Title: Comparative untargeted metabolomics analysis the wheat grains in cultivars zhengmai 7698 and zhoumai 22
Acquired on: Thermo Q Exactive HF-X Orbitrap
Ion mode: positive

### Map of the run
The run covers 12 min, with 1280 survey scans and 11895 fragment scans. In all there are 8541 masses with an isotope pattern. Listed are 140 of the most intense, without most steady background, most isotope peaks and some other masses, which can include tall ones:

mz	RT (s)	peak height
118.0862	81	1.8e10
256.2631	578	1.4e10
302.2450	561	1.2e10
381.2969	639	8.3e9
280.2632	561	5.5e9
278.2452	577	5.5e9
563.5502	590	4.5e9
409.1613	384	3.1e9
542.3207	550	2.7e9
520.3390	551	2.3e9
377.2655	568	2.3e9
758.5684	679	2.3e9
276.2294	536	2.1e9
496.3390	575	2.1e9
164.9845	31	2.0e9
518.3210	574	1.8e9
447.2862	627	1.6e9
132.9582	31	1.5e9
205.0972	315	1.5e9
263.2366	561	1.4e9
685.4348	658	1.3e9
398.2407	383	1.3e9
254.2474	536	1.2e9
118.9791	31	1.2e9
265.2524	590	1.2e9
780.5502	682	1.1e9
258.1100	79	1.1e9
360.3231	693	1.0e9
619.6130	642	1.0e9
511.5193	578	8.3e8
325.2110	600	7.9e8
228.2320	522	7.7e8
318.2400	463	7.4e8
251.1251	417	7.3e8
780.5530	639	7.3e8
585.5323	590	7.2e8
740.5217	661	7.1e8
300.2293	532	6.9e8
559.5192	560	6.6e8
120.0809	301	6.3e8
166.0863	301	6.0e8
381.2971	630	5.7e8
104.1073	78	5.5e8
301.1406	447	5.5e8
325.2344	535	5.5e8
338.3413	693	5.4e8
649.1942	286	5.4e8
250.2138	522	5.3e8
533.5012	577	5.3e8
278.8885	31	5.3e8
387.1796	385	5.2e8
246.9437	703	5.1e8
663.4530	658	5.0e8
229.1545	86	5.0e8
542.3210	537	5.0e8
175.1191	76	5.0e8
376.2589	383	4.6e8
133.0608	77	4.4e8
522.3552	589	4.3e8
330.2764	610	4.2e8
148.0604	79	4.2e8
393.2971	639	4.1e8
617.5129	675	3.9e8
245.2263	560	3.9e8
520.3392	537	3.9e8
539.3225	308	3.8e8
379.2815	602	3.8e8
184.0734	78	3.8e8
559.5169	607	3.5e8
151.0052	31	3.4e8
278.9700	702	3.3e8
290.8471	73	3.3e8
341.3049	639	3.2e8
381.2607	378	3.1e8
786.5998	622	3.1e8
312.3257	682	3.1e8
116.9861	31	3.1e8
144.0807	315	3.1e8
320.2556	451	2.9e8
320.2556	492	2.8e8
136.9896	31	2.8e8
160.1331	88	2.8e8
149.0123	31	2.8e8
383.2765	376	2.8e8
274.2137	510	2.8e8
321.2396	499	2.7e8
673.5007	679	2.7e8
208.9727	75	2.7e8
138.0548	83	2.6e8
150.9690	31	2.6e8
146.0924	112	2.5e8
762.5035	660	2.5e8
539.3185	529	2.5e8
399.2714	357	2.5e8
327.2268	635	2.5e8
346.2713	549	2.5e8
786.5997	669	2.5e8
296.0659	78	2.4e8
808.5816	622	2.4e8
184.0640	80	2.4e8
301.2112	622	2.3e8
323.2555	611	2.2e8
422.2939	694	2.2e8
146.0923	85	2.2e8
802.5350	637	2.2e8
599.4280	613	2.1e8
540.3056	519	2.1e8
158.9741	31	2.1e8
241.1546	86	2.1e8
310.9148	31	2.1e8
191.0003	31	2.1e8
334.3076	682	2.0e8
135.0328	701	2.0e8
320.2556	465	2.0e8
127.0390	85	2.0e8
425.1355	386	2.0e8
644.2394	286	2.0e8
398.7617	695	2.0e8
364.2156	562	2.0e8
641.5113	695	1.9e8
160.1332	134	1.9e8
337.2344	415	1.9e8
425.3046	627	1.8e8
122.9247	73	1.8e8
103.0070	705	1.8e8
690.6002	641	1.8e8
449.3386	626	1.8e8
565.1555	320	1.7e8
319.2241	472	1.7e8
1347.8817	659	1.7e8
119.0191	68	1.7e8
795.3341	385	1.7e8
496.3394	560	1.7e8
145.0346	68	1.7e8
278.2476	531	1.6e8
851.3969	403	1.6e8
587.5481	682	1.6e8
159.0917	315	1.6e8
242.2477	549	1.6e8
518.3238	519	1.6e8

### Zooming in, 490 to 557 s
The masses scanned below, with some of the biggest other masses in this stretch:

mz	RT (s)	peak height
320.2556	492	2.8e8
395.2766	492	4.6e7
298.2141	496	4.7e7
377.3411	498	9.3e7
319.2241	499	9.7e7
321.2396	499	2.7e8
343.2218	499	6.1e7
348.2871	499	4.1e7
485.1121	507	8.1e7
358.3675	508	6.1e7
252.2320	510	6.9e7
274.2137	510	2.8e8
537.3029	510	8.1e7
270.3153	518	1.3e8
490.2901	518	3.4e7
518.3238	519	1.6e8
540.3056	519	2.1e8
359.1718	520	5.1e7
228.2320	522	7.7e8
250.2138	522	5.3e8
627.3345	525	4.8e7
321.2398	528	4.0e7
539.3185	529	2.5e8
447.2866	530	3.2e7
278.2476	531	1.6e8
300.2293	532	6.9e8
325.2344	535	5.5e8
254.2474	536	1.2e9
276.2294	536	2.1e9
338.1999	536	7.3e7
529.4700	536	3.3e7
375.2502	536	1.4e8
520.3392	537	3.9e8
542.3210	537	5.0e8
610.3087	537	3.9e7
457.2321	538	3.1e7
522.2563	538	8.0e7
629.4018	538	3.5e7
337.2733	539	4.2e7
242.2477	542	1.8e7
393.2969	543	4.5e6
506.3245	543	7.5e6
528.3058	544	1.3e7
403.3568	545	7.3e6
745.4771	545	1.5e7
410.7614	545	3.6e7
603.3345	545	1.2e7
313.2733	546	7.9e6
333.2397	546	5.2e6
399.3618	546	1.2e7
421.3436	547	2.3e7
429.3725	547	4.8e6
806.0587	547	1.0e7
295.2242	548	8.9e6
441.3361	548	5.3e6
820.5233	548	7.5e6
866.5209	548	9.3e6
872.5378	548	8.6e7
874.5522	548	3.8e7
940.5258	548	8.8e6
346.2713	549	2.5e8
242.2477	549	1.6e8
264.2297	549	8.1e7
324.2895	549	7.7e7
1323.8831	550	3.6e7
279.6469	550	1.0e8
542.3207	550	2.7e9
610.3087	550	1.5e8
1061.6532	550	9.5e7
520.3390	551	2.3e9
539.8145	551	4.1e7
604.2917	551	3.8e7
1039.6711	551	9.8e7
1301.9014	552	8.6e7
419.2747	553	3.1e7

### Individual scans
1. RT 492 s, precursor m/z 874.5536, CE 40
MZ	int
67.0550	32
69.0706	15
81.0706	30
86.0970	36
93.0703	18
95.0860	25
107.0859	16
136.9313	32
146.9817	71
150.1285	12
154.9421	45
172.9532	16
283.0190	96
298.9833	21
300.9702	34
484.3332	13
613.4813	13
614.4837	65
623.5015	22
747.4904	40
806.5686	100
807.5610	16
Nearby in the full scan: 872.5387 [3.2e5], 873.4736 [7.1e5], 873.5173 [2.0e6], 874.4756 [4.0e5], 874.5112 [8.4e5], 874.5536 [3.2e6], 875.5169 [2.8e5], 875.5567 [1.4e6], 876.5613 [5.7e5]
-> By mass alone: 150.1285 C10H16N+, 107.0859 C8H11+, 95.0860 C7H11+, 93.0703 C7H9+, 86.0970 C5H12N+, 81.0706 C6H9+, 69.0706 C5H9+, 67.0550 C5H7+. Commonly read as 86.0970 (leucine or isoleucine immonium), though other structures fit.

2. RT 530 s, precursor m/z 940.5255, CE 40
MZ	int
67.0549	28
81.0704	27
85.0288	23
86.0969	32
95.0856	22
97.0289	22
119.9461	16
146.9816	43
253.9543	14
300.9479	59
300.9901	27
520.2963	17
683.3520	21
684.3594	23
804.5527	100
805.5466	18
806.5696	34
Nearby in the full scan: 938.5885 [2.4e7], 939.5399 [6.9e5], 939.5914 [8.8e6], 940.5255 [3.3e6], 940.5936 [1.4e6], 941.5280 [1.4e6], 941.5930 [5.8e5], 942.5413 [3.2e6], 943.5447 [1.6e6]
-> By mass alone: 97.0289 C5H5O2+, 95.0856 C7H11+, 86.0969 C5H12N+, 85.0288 C4H5O2+, 81.0704 C6H9+, 67.0549 C5H7+. Commonly read as 86.0969 (leucine or isoleucine immonium), though other structures fit.

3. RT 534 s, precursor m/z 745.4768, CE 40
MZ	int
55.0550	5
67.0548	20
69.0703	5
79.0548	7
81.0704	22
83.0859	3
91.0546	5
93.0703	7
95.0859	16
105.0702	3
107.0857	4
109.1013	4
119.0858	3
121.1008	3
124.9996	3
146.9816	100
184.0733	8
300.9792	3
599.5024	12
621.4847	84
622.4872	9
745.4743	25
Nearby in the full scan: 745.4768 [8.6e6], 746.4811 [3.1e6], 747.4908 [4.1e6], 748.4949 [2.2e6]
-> By mass alone: 95.0859 C7H11+, 93.0703 C7H9+, 81.0704 C6H9+, 79.0548 C6H7+, 67.0548 C5H7+, 55.0550 C4H7+.

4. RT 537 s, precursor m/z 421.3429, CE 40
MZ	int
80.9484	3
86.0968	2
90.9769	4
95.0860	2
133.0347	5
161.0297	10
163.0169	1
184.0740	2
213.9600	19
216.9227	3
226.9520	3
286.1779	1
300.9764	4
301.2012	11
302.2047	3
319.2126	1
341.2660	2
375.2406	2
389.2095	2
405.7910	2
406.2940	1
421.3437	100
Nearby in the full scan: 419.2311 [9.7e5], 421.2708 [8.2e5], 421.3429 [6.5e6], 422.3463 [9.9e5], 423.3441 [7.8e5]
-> Ion formula probably C28H46NaO+. This ion alone may not settle the call.

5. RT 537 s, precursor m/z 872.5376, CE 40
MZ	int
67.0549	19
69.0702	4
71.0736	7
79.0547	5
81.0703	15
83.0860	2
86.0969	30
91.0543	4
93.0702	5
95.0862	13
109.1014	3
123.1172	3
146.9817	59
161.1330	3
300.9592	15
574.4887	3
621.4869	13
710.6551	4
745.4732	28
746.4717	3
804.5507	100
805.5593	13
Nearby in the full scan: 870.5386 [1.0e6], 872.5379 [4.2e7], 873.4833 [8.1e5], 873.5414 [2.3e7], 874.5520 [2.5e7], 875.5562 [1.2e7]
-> By mass alone: 95.0862 C7H11+, 93.0702 C7H9+, 86.0969 C5H12N+, 81.0703 C6H9+, 67.0549 C5H7+. Commonly read as 86.0969 (leucine or isoleucine immonium), though other structures fit.

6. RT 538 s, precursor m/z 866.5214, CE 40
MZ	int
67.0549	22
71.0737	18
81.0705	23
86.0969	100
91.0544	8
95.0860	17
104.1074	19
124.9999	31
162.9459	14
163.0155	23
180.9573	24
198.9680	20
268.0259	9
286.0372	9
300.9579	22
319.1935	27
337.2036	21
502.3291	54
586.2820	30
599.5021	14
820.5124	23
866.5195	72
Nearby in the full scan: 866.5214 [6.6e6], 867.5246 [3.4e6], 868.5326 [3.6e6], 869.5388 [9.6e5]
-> By mass alone: 104.1074 C5H14NO+, 95.0860 C7H11+, 91.0544 C7H7+, 86.0969 C5H12N+, 81.0705 C6H9+, 67.0549 C5H7+. Commonly read as 104.1074 (choline), though other structures fit.

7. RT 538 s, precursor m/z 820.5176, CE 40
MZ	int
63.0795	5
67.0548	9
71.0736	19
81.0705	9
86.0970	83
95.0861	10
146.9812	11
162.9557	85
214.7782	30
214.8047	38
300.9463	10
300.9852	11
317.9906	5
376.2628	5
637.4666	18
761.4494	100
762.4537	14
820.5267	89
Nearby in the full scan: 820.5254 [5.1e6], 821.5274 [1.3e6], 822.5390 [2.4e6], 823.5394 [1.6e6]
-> By mass alone: 95.0861 C7H11+, 86.0970 C5H12N+, 81.0705 C6H9+, 67.0548 C5H7+. Commonly read as 86.0970 (leucine or isoleucine immonium), though other structures fit.

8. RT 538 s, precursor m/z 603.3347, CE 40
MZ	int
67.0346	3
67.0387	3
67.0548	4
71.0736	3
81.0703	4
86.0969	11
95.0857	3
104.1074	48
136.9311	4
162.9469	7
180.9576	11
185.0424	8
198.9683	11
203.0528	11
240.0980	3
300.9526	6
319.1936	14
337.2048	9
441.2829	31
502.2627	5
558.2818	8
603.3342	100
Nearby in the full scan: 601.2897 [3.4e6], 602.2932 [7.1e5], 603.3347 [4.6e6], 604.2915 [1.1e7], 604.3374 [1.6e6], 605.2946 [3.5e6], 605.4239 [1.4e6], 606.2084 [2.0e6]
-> Mass differences fit C6H10O5 to 441.2829. By mass alone: 104.1074 C5H14NO+, 95.0857 C7H11+, 86.0969 C5H12N+, 81.0703 C6H9+, 67.0548 C5H7+. Commonly read as 104.1074 (choline), 86.0969 (leucine or isoleucine immonium), though other structures fit.

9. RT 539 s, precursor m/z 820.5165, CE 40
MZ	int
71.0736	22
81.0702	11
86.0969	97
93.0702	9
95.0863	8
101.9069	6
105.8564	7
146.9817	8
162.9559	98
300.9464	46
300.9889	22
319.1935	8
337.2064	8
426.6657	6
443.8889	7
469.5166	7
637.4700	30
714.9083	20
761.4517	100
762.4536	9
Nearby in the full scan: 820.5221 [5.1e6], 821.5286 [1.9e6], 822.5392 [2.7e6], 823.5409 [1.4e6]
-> By mass alone: 95.0863 C7H11+, 93.0702 C7H9+, 86.0969 C5H12N+, 81.0702 C6H9+. Commonly read as 86.0969 (leucine or isoleucine immonium), though other structures fit.

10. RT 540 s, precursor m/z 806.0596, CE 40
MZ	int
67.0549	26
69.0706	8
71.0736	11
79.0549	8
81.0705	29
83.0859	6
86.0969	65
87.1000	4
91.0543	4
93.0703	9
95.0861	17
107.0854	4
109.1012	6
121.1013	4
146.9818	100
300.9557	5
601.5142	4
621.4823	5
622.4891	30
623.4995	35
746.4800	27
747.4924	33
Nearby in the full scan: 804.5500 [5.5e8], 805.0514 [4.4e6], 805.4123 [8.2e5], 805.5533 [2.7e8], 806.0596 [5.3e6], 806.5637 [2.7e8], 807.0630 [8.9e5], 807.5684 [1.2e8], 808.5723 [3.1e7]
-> By mass alone: 109.1012 C8H13+, 95.0861 C7H11+, 93.0703 C7H9+, 86.0969 C5H12N+, 83.0859 C6H11+, 81.0705 C6H9+, 79.0549 C6H7+, 69.0706 C5H9+, 67.0549 C5H7+. Commonly read as 86.0969 (leucine or isoleucine immonium), though other structures fit. The spectrum may be mixed.

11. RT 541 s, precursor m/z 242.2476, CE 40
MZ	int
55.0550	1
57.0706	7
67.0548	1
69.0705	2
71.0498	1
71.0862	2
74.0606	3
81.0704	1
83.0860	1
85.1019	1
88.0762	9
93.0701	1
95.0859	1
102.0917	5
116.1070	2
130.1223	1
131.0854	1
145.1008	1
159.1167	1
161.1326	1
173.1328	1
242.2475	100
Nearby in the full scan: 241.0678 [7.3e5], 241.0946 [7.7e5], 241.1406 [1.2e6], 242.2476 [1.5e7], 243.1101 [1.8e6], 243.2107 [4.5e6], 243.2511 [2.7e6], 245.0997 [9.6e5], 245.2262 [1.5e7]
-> Tentatively Pentadecanamide, CCCCCCCCCCCCCCC(N)=O or a related isomer (C15H31NO, [M+H]+). Estimated probability 0.52.
Chance of each structure for C15H31NO [M+H]+: Pentadecanamide, CCCCCCCCCCCCCCC(N)=O, p=29% | other, p=71%
Peak formulas, by exact mass: 55.0550: C4H7+ (C11H25NO lost) | 57.0706: C4H9+ (C11H23NO lost) | 67.0548: C5H7+ | 69.0705: C5H9+ (C10H23NO lost) | 71.0498: C4H7O+ (C11H25N lost) | 71.0862: C5H11+ (C10H21NO lost) | 74.0606: C3H8NO+ (C12H24 lost) | 81.0704: C6H9+ | 83.0860: C6H11+ (C9H21NO lost) | 85.1019: C6H13+ (C9H19NO lost) | 88.0762: C4H10NO+ (C11H22 lost) | 93.0701: C7H9+ | 95.0859: C7H11+ | 102.0917: C5H12NO+ (C10H20 lost) | 116.1070: C6H14NO+ (C9H18 lost) | 130.1223: C7H16NO+ (C8H16 lost) | 242.2475: C15H32NO+ precursor

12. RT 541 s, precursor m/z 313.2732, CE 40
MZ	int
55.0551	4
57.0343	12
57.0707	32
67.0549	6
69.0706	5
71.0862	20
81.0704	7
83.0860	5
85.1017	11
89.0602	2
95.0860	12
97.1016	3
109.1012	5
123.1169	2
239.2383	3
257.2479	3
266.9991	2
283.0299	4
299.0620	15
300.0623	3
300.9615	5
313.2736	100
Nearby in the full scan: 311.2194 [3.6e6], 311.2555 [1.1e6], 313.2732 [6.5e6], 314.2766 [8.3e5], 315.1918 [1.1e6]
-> Likely the lipid MG 16:0 (C19H38O4, [M+H-H2O]+). Estimated probability 0.74.
Peak formulas, by exact mass: 55.0551: C4H7+ | 57.0343: C3H5O+ | 57.0707: C4H9+ | 67.0549: C5H7+ | 69.0706: C5H9+ | 71.0862: C5H11+ | 81.0704: C6H9+ | 83.0860: C6H11+ | 85.1017: C6H13+ | 95.0860: C7H11+ | 97.1016: C7H13+ | 109.1012: C8H13+ | 123.1169: C9H15+ (C10H22O3 lost) | 239.2383: C16H31O+ (C3H6O2 lost) | 257.2479: C16H33O2+ (C3H4O lost) | 313.2736: C19H37O3+ precursor

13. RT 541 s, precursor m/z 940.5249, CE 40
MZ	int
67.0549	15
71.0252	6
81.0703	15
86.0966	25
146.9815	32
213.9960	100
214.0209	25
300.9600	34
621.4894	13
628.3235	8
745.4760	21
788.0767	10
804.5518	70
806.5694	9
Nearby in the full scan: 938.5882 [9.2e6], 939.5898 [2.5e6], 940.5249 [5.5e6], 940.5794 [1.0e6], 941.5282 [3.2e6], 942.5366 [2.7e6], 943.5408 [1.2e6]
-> By mass alone: 86.0966 C5H12N+, 81.0703 C6H9+, 67.0549 C5H7+. Commonly read as 86.0966 (leucine or isoleucine immonium), though other structures fit.

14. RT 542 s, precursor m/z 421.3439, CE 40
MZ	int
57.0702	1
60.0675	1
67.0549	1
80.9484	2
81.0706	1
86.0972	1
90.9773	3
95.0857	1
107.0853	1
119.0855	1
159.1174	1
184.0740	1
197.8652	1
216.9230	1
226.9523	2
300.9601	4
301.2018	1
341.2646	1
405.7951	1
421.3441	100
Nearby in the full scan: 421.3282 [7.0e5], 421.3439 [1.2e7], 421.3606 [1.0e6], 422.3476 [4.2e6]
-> By mass alone: 159.1174 C12H15+, 119.0855 C9H11+, 107.0853 C8H11+, 95.0857 C7H11+, 86.0972 C5H12N+, 81.0706 C6H9+, 67.0549 C5H7+, 57.0702 C4H9+.

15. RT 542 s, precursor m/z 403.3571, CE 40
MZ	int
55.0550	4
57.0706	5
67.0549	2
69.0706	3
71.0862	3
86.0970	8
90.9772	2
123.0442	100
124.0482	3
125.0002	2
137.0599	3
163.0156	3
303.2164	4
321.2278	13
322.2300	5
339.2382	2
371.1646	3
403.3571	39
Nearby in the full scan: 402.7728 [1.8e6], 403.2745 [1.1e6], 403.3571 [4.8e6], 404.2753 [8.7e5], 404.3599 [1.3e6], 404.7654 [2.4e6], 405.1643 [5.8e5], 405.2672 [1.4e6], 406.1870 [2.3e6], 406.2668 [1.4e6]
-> Likely formula C27H46O2 ([M+H]+, ion C27H47O2+). Estimated probability 0.78.
Peak formulas, by exact mass: 55.0550: C4H7+ | 57.0706: C4H9+ | 123.0442: C7H7O2+ | 403.3571: C27H47O2+ precursor

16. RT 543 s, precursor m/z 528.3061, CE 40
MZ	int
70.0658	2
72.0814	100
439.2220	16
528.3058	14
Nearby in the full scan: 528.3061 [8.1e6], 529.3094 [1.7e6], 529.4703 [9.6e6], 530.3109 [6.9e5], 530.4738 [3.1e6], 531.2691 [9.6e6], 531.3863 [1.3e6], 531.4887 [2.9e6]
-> Likely formula C25H48NO7P ([M+Na]+, ion C25H48NNaO7P+). Estimated probability 0.92. Likely class: Glycerophospholipids. This ion alone may not settle the call.
Peak formulas, by exact mass: 72.0814: C4H10N+ | 439.2220: C21H37NaO6P+ (C4H11NO lost) | 528.3058: C25H48NNaO7P+ precursor

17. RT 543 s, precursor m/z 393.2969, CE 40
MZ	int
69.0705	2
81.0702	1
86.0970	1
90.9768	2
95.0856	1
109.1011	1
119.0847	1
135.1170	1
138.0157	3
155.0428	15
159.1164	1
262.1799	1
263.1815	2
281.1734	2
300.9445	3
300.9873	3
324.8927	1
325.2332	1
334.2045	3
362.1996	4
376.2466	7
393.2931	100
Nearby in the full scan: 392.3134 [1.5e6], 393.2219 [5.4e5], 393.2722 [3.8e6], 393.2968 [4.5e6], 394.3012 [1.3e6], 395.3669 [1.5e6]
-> By mass alone: 159.1164 C12H15+, 135.1170 C10H15+, 109.1011 C8H13+, 95.0856 C7H11+, 86.0970 C5H12N+, 81.0702 C6H9+, 69.0705 C5H9+.

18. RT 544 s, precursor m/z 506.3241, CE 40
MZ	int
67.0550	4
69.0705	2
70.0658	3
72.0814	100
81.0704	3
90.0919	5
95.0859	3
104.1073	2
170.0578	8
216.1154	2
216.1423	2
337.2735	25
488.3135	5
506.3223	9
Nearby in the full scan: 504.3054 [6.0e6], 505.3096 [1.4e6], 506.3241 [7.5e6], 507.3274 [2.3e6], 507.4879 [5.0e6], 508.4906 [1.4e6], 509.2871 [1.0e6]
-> Comes out with scan 16, and the two masses fit one molecule, C25H48NO7P, as [M+Na]+ there and [M+H]+ here. That would make the ion C25H49NO7P+.
Chance of each structure for C25H48NO7P [M+H]+: CCCCCC=CCC=CCCCCCCCC(=O)OC(CO)COP(=O)(O)OCCN(C)C, p=23% | CCCCCC=CCC=CCCCCCCCC(=O)OCC(O)COP(=O)(O)OCCN(C)C (in silico), p=16% | other, p=61%
Peak formulas, by exact mass: 67.0550: C5H7+ | 72.0814: C4H10N+ | 90.0919: C4H12NO+ | 170.0578: C4H13NO4P+ | 337.2735: C21H37O3+ (C4H12NO4P lost) | 488.3135: C25H47NO6P+ (H2O lost) | 506.3223: C25H49NO7P+ precursor

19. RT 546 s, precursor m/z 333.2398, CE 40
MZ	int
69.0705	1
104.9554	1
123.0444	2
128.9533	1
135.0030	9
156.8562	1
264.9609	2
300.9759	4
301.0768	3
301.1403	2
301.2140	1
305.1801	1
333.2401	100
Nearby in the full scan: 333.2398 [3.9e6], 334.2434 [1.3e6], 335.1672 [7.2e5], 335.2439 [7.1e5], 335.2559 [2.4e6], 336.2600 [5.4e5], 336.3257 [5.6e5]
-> Mass differences fit CH4O to 301.2140. By mass alone: 123.0444 C7H7O2+, 69.0705 C5H9+.

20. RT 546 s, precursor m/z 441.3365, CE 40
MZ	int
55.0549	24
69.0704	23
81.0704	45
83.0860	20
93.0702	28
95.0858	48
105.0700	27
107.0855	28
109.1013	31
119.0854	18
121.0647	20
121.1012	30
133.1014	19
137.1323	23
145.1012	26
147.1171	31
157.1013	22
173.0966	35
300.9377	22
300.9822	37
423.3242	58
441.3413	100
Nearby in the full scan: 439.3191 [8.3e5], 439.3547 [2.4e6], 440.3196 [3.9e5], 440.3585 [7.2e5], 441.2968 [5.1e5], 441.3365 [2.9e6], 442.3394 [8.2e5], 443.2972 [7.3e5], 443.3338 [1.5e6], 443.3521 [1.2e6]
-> By mass alone: 157.1013 C12H13+, 147.1171 C11H15+, 145.1012 C11H13+, 137.1323 C10H17+, 133.1014 C10H13+, 121.1012 C9H13+, 119.0854 C9H11+, 109.1013 C8H13+, 107.0855 C8H11+, 105.0700 C8H9+, 95.0858 C7H11+, 93.0702 C7H9+, 83.0860 C6H11+, 81.0704 C6H9+, 69.0704 C5H9+, 55.0549 C4H7+.

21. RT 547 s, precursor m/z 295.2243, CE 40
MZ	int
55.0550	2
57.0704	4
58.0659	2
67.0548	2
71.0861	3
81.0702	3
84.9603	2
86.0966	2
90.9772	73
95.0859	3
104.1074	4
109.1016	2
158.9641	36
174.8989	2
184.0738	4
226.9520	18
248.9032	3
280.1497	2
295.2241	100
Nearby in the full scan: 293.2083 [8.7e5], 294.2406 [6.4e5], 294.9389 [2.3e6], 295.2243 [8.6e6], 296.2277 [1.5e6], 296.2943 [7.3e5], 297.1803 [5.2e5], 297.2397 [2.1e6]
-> By mass alone: 104.1074 C5H14NO+, 57.0704 C4H9+.

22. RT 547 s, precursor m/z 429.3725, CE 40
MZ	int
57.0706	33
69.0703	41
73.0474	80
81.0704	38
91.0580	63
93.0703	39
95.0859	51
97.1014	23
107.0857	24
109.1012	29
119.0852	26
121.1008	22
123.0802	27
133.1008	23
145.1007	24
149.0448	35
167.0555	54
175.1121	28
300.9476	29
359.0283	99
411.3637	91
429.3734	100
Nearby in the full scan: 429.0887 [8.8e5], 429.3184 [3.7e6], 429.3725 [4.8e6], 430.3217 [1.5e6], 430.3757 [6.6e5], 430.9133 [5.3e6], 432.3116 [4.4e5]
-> Likely formula C29H48O2 ([M+H]+, ion C29H49O2+). Estimated probability 0.82. Likely class: Steroids and steroid derivatives.
Chance of each structure for C29H48O2 [M+H]+: 6alpha-hydroxystigmast-4-en-3-one, CCC(CCC(C)C1CCC2C3CC(O)C4=CC(=O)CCC4(C)C3CCC12C)C(C)C, p=24% | CCC(CCC(C)C1CCC2C3C(=O)C=C4CC(O)CCC4(C)C3CCC12C)C(C)C, p=7% | other, p=69%
Peak formulas, by exact mass: 57.0706: C4H9+ | 69.0703: C5H9+ | 81.0704: C6H9+ | 93.0703: C7H9+ | 95.0859: C7H11+ | 97.1014: C7H13+ | 107.0857: C8H11+ | 109.1012: C8H13+ | 119.0852: C9H11+ | 121.1008: C9H13+ | 123.0802: C8H11O+ | 133.1008: C10H13+ | 145.1007: C11H13+ | 175.1121: C12H15O+ | 411.3637: C29H47O+ (H2O lost) | 429.3734: C29H49O2+ precursor

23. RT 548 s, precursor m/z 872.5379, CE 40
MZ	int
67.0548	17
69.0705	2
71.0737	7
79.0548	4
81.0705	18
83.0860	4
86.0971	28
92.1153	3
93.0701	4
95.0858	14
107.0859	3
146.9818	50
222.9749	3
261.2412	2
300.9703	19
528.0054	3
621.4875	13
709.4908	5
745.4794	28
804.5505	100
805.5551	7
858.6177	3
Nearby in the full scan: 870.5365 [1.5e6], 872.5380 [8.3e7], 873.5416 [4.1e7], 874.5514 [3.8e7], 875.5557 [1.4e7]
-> By mass alone: 95.0858 C7H11+, 86.0971 C5H12N+, 81.0705 C6H9+, 67.0548 C5H7+. Commonly read as 86.0971 (leucine or isoleucine immonium), though other structures fit.

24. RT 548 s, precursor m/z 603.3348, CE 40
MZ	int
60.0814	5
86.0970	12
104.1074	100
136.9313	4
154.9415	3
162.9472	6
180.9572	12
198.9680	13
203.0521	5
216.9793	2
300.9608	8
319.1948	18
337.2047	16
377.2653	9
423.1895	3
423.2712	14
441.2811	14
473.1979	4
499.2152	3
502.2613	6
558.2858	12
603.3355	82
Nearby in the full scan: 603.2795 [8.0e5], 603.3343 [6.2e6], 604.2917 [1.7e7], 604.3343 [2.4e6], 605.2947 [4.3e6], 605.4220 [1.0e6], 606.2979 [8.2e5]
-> Mass differences fit C6H10O5 to 441.2811, C6H12O6 to 423.2712. By mass alone: 104.1074 C5H14NO+, 86.0970 C5H12N+. Commonly read as 104.1074 (choline), though other structures fit.

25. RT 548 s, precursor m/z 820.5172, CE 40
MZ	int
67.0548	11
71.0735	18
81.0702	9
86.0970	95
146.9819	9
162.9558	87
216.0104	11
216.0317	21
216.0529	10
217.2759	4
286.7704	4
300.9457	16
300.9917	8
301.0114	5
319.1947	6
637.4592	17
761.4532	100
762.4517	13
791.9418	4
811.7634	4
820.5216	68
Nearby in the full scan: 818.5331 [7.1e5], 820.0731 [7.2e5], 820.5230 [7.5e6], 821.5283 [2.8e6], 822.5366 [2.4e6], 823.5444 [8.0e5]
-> By mass alone: 86.0970 C5H12N+, 81.0702 C6H9+, 67.0548 C5H7+. Commonly read as 86.0970 (leucine or isoleucine immonium), though other structures fit.

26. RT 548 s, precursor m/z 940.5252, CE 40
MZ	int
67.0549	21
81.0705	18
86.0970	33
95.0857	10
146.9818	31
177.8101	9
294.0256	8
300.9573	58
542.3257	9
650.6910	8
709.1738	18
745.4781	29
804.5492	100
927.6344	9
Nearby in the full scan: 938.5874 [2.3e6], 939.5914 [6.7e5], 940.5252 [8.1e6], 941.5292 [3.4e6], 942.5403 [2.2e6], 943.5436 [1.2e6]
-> By mass alone: 95.0857 C7H11+, 86.0970 C5H12N+, 81.0705 C6H9+, 67.0549 C5H7+. Commonly read as 86.0970 (leucine or isoleucine immonium), though other structures fit.

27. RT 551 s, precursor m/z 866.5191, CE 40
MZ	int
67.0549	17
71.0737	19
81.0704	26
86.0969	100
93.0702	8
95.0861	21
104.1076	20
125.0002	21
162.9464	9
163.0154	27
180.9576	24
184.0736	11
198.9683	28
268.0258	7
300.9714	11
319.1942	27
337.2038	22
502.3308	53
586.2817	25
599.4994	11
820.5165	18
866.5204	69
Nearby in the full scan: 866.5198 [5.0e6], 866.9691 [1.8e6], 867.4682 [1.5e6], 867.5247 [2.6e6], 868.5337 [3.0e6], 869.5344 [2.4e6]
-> Mass differences fit CH2O2 to 820.5165. By mass alone: 104.1076 C5H14NO+, 95.0861 C7H11+, 93.0702 C7H9+, 86.0969 C5H12N+, 81.0704 C6H9+, 67.0549 C5H7+. Commonly read as 104.1076 (choline), though other structures fit.

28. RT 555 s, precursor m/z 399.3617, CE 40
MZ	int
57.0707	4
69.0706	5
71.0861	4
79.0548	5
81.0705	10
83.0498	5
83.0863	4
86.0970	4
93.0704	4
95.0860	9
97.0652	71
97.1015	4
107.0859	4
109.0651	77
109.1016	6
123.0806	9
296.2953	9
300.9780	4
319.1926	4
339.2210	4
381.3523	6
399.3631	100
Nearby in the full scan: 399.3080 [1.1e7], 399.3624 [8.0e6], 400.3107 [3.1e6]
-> Tentatively campest-4-en-3-one, CC(C)C(C)CCC(C)C1CCC2C3CCC4=CC(=O)CCC4(C)C3CCC12C (C28H46O, [M+H]+). Estimated probability 0.67. Likely class: Steroids and steroid derivatives. The spectrum may be mixed.
Chance of each structure for C28H46O [M+H]+: campest-4-en-3-one, CC(C)C(C)CCC(C)C1CCC2C3CCC4=CC(=O)CCC4(C)C3CCC12C, p=67% | CCC(C)CCCC(C)C1CCC2C3CCC4=CC(=O)CCC4(C)C3CCC12C, p=3% | other, p=30%
Peak formulas, by exact mass: 57.0707: C4H9+ | 69.0706: C5H9+ | 71.0861: C5H11+ | 79.0548: C6H7+ | 81.0705: C6H9+ | 83.0498: C5H7O+ | 83.0863: C6H11+ | 93.0704: C7H9+ | 95.0860: C7H11+ | 97.0652: C6H9O+ | 97.1015: C7H13+ | 107.0859: C8H11+ | 109.0651: C7H9O+ | 109.1016: C8H13+ | 123.0806: C8H11O+ | 381.3523: C28H45+ (H2O lost) | 399.3631: C28H47O+ precursor

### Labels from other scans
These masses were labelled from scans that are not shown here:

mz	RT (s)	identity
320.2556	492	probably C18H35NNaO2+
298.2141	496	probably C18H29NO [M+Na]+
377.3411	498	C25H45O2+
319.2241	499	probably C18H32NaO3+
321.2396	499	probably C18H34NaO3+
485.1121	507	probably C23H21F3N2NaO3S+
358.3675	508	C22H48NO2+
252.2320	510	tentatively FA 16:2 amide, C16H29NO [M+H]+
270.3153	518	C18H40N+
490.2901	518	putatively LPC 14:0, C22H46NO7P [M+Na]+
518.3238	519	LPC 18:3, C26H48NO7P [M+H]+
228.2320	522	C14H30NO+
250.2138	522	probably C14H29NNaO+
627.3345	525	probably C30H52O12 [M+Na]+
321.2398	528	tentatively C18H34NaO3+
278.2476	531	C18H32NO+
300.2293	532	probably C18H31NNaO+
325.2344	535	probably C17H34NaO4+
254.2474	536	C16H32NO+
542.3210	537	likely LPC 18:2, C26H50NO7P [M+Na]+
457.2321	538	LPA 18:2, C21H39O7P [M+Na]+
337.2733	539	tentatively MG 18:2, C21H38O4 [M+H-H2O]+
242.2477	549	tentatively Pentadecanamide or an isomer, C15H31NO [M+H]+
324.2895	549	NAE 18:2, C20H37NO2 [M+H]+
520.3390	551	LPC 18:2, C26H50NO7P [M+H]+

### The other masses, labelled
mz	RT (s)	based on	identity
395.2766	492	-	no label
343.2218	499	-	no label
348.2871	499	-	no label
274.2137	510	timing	probably [M+Na]+ of the molecule that gives 252.2320 (tentatively FA 16:2 amide)
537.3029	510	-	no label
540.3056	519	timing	probably [M+Na]+ of the molecule that gives 518.3238 (LPC 18:3)
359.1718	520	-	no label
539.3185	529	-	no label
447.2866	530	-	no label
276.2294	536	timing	probably [M+Na]+ of the molecule that gives 254.2474 (C16H31NO)
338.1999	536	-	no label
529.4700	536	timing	probably [2M+Na]+ of the molecule that gives 254.2474 (C16H31NO)
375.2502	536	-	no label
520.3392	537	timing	probably [M+H]+ of the molecule that gives 542.3210 (likely LPC 18:2)
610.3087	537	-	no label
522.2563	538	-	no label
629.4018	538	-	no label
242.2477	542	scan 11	tentatively Pentadecanamide or an isomer, C15H31NO [M+H]+
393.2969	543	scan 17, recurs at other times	no label (perhaps background, or a peak's tail)
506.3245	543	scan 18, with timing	probably [M+H]+ of the molecule that gives 528.3058 (C25H48NO7P)
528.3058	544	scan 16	probably C25H48NO7P [M+Na]+
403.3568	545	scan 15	probably C27H46O2 [M+H]+
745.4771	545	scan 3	no label
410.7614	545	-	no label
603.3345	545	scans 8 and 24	no label
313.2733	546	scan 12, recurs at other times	likely MG 16:0, C19H38O4 [M+H-H2O]+ (perhaps background, or a peak's tail)
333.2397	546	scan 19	no label
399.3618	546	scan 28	tentatively campest-4-en-3-one, C28H46O [M+H]+ (the spectrum may be mixed)
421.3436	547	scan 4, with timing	probably [M+Na]+ of the molecule that gives 399.3618 (tentatively campest-4-en-3-one)
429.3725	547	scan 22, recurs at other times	probably C29H48O2 [M+H]+ (perhaps background, or a peak's tail)
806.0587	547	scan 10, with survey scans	probably an isotope peak of 805.0520
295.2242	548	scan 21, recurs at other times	no label (perhaps background, or a peak's tail)
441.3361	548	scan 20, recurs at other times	no label (perhaps background, or a peak's tail)
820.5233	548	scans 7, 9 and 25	no label
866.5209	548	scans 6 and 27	no label
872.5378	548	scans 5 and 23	no label
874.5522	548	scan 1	no label
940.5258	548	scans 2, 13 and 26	no label
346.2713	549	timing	probably [M+Na]+ of the molecule that gives 324.2895 (NAE 18:2)
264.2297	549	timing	probably [M+Na]+ of the molecule that gives 242.2477 (tentatively Pentadecanamide or an isomer)
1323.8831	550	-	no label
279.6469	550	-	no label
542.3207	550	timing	probably [M+Na]+ of the molecule that gives 520.3390 (LPC 18:2)
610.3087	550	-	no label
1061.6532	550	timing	probably [2M+Na]+ of the molecule that gives 520.3390 (LPC 18:2)
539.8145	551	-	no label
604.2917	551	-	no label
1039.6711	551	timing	probably [2M+H]+ of the molecule that gives 520.3390 (LPC 18:2)
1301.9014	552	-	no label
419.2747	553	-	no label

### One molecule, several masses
- At 510 s, 2 masses probably come from one molecule, tentatively FA 16:2 amide (C16H29NO): 252.2320 [M+H]+ and 274.2137 [M+Na]+.
- At 519 s, 2 masses probably come from one molecule, LPC 18:3 (C26H48NO7P): 518.3238 [M+H]+ and 540.3056 [M+Na]+.
- At 536 s, 3 masses probably come from one molecule, C16H31NO: 254.2474 [M+H]+, 276.2294 [M+Na]+ and 529.4700 [2M+Na]+.
- At 537 s, 2 masses probably come from one molecule, likely LPC 18:2 (C26H50NO7P): 542.3210 [M+Na]+ and 520.3392 [M+H]+.
- At 544 s, 2 masses probably come from one molecule, C25H48NO7P: 528.3058 [M+Na]+ and 506.3245 [M+H]+.
- At 546 s, 2 masses probably come from one molecule, tentatively campest-4-en-3-one (C28H46O): 399.3618 [M+H]+ and 421.3436 [M+Na]+.
- At 549 s, 2 masses probably come from one molecule, NAE 18:2 (C20H37NO2): 324.2895 [M+H]+ and 346.2713 [M+Na]+.
- At 549 s, 2 masses probably come from one molecule, tentatively Pentadecanamide or an isomer (C15H31NO): 242.2477 [M+H]+ and 264.2297 [M+Na]+.
- At 551 s, 4 masses probably come from one molecule, LPC 18:2 (C26H50NO7P): 520.3390 [M+H]+, 542.3207 [M+Na]+, 1039.6711 [2M+H]+ and 1061.6532 [2M+Na]+.